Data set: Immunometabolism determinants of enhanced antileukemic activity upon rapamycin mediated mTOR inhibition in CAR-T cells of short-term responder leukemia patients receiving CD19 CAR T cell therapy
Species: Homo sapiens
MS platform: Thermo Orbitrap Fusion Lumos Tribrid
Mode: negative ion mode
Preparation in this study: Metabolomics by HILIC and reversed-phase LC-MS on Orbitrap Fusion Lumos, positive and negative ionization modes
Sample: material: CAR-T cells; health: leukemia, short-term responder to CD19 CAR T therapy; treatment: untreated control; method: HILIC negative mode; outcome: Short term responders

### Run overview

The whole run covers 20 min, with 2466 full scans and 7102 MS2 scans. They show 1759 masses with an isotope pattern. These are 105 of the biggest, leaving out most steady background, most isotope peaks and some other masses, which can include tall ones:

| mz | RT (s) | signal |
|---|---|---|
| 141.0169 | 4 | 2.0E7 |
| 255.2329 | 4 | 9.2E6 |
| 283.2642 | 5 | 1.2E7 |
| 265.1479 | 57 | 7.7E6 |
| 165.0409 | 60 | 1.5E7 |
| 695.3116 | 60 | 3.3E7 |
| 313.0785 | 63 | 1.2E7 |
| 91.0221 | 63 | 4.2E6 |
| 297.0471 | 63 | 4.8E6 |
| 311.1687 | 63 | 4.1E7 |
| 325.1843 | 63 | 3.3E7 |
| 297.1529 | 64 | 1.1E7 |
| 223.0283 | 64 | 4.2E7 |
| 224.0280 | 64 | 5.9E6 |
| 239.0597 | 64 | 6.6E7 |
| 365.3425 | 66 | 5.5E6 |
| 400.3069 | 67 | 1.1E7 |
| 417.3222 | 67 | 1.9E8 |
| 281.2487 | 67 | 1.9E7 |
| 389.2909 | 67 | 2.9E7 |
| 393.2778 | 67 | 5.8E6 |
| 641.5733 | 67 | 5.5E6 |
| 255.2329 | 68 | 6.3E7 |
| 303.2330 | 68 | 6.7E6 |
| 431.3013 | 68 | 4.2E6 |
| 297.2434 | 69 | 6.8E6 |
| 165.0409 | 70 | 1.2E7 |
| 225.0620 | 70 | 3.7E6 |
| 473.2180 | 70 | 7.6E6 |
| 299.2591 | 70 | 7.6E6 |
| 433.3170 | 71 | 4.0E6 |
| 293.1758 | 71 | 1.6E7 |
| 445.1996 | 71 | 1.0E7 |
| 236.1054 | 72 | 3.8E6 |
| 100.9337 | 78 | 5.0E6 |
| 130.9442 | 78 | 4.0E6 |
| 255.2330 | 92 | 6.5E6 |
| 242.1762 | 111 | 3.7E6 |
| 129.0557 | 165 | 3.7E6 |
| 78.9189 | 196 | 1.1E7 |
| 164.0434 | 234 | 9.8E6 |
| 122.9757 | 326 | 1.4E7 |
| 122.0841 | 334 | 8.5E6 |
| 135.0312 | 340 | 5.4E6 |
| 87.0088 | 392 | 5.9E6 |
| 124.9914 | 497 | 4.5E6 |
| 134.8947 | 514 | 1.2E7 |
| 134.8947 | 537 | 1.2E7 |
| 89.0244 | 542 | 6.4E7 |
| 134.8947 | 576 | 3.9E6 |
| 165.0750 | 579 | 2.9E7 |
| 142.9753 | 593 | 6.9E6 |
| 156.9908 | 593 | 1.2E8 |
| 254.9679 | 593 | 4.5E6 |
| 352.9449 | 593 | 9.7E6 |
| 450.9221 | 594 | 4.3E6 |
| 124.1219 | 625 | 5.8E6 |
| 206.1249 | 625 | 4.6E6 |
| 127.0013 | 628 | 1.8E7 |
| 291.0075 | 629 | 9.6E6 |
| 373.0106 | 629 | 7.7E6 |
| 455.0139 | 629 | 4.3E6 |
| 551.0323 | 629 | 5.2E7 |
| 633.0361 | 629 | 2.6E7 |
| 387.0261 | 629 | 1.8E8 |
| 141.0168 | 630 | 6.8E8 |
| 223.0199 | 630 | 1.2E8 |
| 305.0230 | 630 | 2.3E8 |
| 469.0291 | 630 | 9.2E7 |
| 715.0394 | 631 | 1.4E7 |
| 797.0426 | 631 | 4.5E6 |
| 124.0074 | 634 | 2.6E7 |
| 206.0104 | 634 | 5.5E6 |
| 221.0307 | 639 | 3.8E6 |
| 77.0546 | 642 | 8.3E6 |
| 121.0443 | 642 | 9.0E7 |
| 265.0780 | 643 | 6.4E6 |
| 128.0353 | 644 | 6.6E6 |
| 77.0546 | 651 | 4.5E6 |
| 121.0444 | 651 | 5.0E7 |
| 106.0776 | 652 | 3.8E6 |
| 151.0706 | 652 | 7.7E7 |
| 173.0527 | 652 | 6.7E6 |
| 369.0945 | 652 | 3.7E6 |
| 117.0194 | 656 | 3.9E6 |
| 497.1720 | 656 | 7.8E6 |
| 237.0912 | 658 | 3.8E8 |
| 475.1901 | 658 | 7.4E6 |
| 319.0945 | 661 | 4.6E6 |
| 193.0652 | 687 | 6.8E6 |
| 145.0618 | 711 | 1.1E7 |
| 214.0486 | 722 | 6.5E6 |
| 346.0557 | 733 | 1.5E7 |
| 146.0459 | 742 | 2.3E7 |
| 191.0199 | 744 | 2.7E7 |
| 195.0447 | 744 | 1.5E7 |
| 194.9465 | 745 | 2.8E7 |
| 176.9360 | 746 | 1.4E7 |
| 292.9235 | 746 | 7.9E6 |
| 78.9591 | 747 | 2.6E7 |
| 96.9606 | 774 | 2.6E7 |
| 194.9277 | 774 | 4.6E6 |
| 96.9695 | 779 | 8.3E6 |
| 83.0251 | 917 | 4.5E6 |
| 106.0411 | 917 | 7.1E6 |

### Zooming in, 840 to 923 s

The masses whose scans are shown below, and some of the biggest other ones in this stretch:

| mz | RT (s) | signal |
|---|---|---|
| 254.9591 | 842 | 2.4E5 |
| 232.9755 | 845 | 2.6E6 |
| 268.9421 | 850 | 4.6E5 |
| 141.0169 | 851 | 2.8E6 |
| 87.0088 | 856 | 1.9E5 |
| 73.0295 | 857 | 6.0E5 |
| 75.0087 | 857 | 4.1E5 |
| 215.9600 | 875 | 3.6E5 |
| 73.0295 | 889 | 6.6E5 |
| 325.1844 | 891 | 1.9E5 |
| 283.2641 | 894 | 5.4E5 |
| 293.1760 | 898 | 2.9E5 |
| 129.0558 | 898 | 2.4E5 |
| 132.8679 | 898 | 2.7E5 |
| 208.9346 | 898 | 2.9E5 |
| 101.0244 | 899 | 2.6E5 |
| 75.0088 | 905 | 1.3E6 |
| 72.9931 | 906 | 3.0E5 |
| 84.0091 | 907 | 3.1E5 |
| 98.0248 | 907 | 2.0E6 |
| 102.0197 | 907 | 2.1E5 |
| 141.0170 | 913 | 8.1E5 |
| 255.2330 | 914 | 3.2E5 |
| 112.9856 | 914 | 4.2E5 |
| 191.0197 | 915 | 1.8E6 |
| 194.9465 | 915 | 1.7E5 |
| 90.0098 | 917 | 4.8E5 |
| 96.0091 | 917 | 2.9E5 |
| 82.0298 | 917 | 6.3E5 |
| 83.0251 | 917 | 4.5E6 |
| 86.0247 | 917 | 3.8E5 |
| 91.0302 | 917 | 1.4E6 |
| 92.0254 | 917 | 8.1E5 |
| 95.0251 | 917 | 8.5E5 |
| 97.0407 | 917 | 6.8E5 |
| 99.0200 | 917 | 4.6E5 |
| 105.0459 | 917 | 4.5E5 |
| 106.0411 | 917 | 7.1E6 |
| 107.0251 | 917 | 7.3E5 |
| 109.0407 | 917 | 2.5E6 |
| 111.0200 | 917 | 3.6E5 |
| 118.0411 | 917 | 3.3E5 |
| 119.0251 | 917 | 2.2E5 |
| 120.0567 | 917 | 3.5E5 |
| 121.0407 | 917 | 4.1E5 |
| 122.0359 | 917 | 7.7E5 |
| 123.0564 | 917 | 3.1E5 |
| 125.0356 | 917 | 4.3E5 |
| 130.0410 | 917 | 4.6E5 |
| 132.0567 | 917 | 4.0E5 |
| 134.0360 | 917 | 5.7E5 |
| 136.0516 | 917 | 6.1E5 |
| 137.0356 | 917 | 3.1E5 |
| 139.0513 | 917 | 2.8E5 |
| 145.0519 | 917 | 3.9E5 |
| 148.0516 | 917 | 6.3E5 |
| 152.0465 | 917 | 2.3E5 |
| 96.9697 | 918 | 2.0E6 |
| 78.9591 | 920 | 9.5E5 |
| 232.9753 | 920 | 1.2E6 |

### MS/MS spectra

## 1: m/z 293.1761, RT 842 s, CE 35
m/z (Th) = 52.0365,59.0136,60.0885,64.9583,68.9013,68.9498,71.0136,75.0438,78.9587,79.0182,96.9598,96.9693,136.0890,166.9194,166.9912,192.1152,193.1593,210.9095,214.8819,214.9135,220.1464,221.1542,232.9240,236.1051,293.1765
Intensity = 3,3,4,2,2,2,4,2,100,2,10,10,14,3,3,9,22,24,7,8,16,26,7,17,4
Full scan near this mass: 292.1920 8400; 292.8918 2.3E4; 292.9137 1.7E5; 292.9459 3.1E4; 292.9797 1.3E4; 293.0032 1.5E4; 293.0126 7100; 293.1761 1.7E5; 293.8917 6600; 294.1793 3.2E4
Ion C17H25O4-, likely [M-H]- of C17H26O4; structure open. Much of the strong signal is not assigned to this ion. The spectrum may be mixed.

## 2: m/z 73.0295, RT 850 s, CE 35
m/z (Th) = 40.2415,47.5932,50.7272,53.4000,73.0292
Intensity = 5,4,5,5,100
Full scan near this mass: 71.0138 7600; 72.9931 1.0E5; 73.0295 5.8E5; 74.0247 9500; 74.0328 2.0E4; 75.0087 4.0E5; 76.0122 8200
The ion is C3H5O2-. A better scan would help confirm this.

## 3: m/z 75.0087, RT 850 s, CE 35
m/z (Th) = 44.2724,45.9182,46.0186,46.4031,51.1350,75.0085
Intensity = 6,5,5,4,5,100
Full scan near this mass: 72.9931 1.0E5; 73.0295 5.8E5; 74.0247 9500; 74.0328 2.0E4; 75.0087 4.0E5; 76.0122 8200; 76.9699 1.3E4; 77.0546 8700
The ion is C2H3O3-. A better scan would help confirm this.

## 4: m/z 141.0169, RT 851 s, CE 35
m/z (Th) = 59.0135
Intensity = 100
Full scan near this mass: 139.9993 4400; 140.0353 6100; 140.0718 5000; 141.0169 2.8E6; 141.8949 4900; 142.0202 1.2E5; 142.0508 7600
Likely salt cluster ion: C4H6O4Na-. Estimated probability 0.97.

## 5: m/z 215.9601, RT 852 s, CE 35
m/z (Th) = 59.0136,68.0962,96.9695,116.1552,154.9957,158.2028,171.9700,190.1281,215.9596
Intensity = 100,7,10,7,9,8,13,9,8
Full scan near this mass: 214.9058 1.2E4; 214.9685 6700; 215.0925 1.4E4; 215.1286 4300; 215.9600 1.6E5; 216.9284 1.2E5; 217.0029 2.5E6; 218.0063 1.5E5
Precursor loses CO2 to 171.9700. Formula: undetermined. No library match.

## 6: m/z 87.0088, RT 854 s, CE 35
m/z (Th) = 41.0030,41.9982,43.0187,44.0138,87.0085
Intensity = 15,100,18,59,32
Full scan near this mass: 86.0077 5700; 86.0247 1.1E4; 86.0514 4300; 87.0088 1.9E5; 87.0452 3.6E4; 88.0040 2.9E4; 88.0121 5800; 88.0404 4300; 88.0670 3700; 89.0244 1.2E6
The ion is C3H3O3-. Much of the strong signal is not assigned to this ion.

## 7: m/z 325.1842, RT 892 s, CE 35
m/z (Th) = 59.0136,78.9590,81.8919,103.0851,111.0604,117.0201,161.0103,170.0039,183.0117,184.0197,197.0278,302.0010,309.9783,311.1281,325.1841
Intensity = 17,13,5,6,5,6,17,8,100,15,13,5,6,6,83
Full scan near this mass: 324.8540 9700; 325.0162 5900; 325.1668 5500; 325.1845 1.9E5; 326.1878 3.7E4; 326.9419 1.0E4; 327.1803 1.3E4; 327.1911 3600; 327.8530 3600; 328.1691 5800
Tentatively 4-dodecan-6-ylbenzenesulfonic acid, CCCCCCC(CCCCC)c1ccc(S(=O)(=O)O)cc1 or a related isomer (C18H30O3S, [M-H]-). Estimated probability 0.51. Class: Benzene and substituted derivatives.
Peak formulas, by exact mass:
  59.0136: C2H3O2-
  183.0117: C8H7O3S-
  184.0197: C8H8O3S-•
  197.0278: C9H9O3S-
  325.1841: C18H29O3S- (precursor)

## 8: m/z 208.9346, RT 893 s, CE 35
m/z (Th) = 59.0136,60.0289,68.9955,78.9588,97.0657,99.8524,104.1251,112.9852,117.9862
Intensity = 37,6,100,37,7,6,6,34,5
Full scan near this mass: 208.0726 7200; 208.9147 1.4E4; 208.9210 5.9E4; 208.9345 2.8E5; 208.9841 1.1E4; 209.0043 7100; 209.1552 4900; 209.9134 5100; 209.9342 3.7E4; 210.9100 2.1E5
Formula: undetermined. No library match.

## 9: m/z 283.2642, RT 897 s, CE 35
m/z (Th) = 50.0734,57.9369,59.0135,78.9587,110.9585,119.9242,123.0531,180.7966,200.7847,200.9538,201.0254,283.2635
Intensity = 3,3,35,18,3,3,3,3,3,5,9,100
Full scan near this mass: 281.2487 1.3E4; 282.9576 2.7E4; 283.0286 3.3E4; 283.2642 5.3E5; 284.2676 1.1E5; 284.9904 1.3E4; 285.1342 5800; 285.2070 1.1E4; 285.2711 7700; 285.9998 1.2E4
Tentatively stearic acid, CCCCCCCCCCCCCCCCCC(=O)O or a related isomer (C18H36O2, [M-H]-). Estimated probability 0.66.
Structure candidates for C18H36O2 [M-H]-, most likely first:
  stearic acid, CCCCCCCCCCCCCCCCCC(=O)O: 33%
  other: 67%
Peak formulas, by exact mass:
  59.0135: C2H3O2-
  283.2635: C18H35O2- (precursor)

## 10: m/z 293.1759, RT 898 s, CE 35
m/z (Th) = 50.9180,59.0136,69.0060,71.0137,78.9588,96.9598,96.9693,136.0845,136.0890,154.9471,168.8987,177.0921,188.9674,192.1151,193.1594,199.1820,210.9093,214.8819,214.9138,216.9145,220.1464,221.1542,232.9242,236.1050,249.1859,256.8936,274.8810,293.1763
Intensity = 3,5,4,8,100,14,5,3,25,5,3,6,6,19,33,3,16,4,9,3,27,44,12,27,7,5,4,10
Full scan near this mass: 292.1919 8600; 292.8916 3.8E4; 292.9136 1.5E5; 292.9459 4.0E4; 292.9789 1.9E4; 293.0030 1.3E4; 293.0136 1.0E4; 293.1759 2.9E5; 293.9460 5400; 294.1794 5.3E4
Ion C17H25O4-, likely [M-H]- of C17H26O4; structure open. Estimated probability 0.94.
Structure candidates for C17H26O4 [M-H]-, most likely first:
  CC(C)(C)C1=CC(O)(CCC(=O)O)C=C(C(C)(C)C)C1=O: 26%
  2-(3,5-ditert-butyl-4-hydroxyphenoxy)propanoic acid, CC(Oc1cc(C(C)(C)C)c(O)c(C(C)(C)C)c1)C(=O)O: 3%
  other: 71%
Peak formulas, by exact mass:
  59.0136: C2H3O2-
  71.0137: C3H3O2-
  136.0890: C9H12O-•
  177.0921: C11H13O2-
  192.1151: C12H16O2-•
  193.1594: C13H21O-
  220.1464: C14H20O2-•
  221.1542: C14H21O2- loss of C3H4O2
  236.1050: C13H16O4-•
  249.1859: C16H25O2- loss of CO2
  293.1763: C17H25O4- (precursor)

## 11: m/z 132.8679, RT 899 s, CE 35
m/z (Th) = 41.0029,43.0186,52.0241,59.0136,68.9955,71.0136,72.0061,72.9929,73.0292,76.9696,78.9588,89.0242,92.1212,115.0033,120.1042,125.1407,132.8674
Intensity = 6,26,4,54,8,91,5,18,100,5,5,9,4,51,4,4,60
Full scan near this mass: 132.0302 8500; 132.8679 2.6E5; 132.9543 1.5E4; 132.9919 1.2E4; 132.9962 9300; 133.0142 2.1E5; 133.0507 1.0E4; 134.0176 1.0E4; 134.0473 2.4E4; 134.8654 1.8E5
Formula: undetermined. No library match.

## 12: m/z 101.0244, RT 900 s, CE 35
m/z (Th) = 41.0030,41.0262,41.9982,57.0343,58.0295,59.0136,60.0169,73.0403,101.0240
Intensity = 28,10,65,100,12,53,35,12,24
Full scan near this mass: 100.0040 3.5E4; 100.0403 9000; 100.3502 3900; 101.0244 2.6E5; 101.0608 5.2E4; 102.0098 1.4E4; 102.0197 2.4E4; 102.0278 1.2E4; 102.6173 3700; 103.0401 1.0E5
The ion is C4H5O3-. A better scan would help confirm this. Estimated probability 0.98.
Peak formulas, by exact mass:
  41.0030: C2HO- loss of C2H4O2
  57.0343: C3H5O- loss of CO2
  59.0136: C2H3O2- loss of C2H2O
  101.0240: C4H5O3- (precursor)

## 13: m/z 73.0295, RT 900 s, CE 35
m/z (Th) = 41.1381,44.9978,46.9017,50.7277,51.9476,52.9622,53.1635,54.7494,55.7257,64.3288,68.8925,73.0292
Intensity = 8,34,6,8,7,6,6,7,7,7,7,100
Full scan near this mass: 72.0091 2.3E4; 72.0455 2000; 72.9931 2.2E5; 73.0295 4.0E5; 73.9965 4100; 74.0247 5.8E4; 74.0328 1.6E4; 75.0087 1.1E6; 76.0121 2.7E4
The ion is C3H5O2-. Possibly formed in the source.

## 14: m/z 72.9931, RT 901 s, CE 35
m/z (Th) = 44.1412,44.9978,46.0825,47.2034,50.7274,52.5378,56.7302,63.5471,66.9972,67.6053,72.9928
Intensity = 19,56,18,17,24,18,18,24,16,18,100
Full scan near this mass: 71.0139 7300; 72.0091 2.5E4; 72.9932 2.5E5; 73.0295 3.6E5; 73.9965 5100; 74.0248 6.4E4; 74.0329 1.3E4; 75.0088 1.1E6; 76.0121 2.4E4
The ion is C2HO3-. Possibly formed in the source. The spectrum may be mixed.

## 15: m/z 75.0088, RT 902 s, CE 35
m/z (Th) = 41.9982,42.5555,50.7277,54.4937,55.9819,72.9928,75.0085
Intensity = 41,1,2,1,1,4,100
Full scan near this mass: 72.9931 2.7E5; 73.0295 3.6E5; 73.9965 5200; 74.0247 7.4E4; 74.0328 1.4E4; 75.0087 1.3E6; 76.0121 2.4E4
Ion C2H3O3-, likely [M-H]- of C2H4O3; structure open.

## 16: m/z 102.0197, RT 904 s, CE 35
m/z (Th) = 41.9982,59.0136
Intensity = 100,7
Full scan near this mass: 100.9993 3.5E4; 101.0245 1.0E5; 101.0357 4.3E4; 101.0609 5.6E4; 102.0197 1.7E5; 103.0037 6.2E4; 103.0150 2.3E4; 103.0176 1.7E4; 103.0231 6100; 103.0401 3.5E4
The ion is C3H4NO3-. Estimated probability 0.97.
Peak formulas, by exact mass:
  41.9982: CNO- loss of C2H4O2
  59.0136: C2H3O2- loss of HNCO

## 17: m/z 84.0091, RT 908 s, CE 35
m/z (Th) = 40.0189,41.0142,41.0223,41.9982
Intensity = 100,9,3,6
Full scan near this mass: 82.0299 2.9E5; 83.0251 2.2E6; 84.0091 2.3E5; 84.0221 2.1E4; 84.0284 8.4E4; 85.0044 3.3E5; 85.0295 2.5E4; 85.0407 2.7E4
Tentatively Cyanoacetic acid, N#CCC(=O)O (C3H3NO2, [M-H]-). Estimated probability 0.61. Class: Carboxylic acids and derivatives.
Structure candidates for C3H3NO2 [M-H]-, most likely first:
  Cyanoacetic acid, N#CCC(=O)O: 61%
  1H-azirine-2-carboxylic acid, O=C(O)C1=CN1: 18%
  other: 21%
Peak formulas, by exact mass:
  40.0189: C2H2N- loss of CO2
  41.9982: CNO- loss of C2H2O

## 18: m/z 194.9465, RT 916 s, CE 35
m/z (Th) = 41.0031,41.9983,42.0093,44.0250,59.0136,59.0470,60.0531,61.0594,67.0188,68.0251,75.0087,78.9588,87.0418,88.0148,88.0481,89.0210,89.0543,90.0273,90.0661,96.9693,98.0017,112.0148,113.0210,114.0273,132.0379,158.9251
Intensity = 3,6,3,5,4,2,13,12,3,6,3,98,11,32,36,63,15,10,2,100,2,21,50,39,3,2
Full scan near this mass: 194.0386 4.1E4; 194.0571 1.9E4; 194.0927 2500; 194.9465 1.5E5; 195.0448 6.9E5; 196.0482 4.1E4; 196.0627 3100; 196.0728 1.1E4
The ion at 96.9693 would be the monomer if this is a proton-bound dimer. Precursor loses H3PO4 to 96.9693. Formula: undetermined. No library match. The spectrum may be mixed.

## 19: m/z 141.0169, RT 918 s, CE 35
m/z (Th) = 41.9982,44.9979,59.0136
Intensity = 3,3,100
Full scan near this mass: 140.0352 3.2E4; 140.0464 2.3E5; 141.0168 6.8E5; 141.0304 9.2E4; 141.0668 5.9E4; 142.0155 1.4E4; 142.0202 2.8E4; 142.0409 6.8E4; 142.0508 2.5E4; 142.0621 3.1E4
Likely salt cluster ion: C4H6O4Na-. Estimated probability 0.97.

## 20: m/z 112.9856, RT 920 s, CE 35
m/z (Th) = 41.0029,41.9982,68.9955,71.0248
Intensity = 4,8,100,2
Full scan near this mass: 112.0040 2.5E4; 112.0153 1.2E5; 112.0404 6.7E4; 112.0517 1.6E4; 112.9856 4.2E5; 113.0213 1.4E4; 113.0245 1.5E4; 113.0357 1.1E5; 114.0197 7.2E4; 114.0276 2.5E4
Ion C2F3O2-, likely [M-H]- of C2HF3O2; structure open. Estimated probability 0.78. Class: Carboxylic acids and derivatives. A better scan would help confirm this.
Structure candidates for C2HF3O2 [M-H]-, most likely first:
  Trifluoroacetic acid, O=C(O)C(F)(F)F: 39%
  2,2-difluoro-2-hydroxyacetyl fluoride, O=C(F)C(O)(F)F: 9%
  difluoromethyl carbonofluoridate, O=C(F)OC(F)F: 4%
  other: 48%
Peak formulas, by exact mass:
  68.9955: CF3- loss of CO2

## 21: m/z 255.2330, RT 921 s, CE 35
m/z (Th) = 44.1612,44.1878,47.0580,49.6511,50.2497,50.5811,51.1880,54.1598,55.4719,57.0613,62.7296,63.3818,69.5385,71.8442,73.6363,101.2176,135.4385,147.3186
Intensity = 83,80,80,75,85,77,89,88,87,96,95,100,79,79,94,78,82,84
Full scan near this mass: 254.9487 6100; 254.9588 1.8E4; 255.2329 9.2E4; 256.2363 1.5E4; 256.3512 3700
Best ion formula, uncertain: C16H31O2-. A better scan would help confirm this. Much of the strong signal is not assigned to this ion.

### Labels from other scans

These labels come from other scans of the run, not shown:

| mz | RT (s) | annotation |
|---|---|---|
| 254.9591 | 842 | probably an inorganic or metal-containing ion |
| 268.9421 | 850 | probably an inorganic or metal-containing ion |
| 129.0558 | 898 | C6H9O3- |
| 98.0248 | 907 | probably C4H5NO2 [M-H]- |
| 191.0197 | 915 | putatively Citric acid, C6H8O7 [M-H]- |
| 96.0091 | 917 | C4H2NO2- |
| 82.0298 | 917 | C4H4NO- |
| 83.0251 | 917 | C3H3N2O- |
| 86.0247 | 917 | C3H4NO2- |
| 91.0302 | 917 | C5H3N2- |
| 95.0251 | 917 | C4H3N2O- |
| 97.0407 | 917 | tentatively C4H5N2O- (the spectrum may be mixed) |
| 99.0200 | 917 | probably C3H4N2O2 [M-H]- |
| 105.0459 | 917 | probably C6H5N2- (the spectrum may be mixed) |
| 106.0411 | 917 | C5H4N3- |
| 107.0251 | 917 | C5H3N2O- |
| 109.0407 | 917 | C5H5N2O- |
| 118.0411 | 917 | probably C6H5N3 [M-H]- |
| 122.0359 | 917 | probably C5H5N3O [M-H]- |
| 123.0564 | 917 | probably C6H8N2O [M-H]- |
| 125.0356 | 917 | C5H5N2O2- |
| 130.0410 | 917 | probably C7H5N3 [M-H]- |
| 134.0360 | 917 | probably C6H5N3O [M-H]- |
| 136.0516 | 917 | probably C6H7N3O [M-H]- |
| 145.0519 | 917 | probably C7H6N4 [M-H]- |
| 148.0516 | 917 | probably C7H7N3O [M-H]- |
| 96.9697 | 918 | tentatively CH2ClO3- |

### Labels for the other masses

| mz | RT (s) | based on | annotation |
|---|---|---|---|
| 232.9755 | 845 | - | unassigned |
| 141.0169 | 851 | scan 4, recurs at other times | probably a salt cluster ion (perhaps background, or a peak's tail) |
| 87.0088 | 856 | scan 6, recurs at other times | probably C3H3O3- (the spectrum may be mixed) (perhaps background, or a peak's tail) |
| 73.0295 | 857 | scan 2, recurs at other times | probably C3H5O2- (perhaps background, or a peak's tail) |
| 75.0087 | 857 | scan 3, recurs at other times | probably C2H3O3- (perhaps background, or a peak's tail) |
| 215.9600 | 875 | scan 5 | unassigned |
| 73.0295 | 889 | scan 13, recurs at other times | probably C3H5O2- (perhaps background, or a peak's tail) |
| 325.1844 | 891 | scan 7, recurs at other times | tentatively 4-dodecan-6-ylbenzenesulfonic acid or an isomer, C18H30O3S [M-H]-, usually a lab contaminant (perhaps background, or a peak's tail) |
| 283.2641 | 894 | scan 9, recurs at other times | tentatively stearic acid or an isomer, C18H36O2 [M-H]- (perhaps background, or a peak's tail) |
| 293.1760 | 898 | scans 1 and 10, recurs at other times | probably C17H26O4 [M-H]- (the spectrum may be mixed) (perhaps background, or a peak's tail) |
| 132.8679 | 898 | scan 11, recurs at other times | unassigned (perhaps background, or a peak's tail) |
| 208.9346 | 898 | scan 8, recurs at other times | unassigned (perhaps background, or a peak's tail) |
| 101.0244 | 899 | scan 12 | probably C4H5O3- |
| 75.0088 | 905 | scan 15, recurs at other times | probably C2H4O3 [M-H]- (perhaps background, or a peak's tail) |
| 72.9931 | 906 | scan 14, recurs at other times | probably C2HO3- (the spectrum may be mixed) (perhaps background, or a peak's tail) |
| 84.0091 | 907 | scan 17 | tentatively Cyanoacetic acid, C3H3NO2 [M-H]- |
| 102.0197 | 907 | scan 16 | C3H4NO3- |
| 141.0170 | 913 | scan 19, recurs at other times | probably a salt cluster ion (perhaps background, or a peak's tail) |
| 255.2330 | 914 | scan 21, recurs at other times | tentatively C16H31O2- (the spectrum may be mixed) (perhaps background, or a peak's tail) |
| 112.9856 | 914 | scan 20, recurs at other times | probably C2HF3O2 [M-H]- (perhaps background, or a peak's tail) |
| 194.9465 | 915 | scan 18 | unassigned |
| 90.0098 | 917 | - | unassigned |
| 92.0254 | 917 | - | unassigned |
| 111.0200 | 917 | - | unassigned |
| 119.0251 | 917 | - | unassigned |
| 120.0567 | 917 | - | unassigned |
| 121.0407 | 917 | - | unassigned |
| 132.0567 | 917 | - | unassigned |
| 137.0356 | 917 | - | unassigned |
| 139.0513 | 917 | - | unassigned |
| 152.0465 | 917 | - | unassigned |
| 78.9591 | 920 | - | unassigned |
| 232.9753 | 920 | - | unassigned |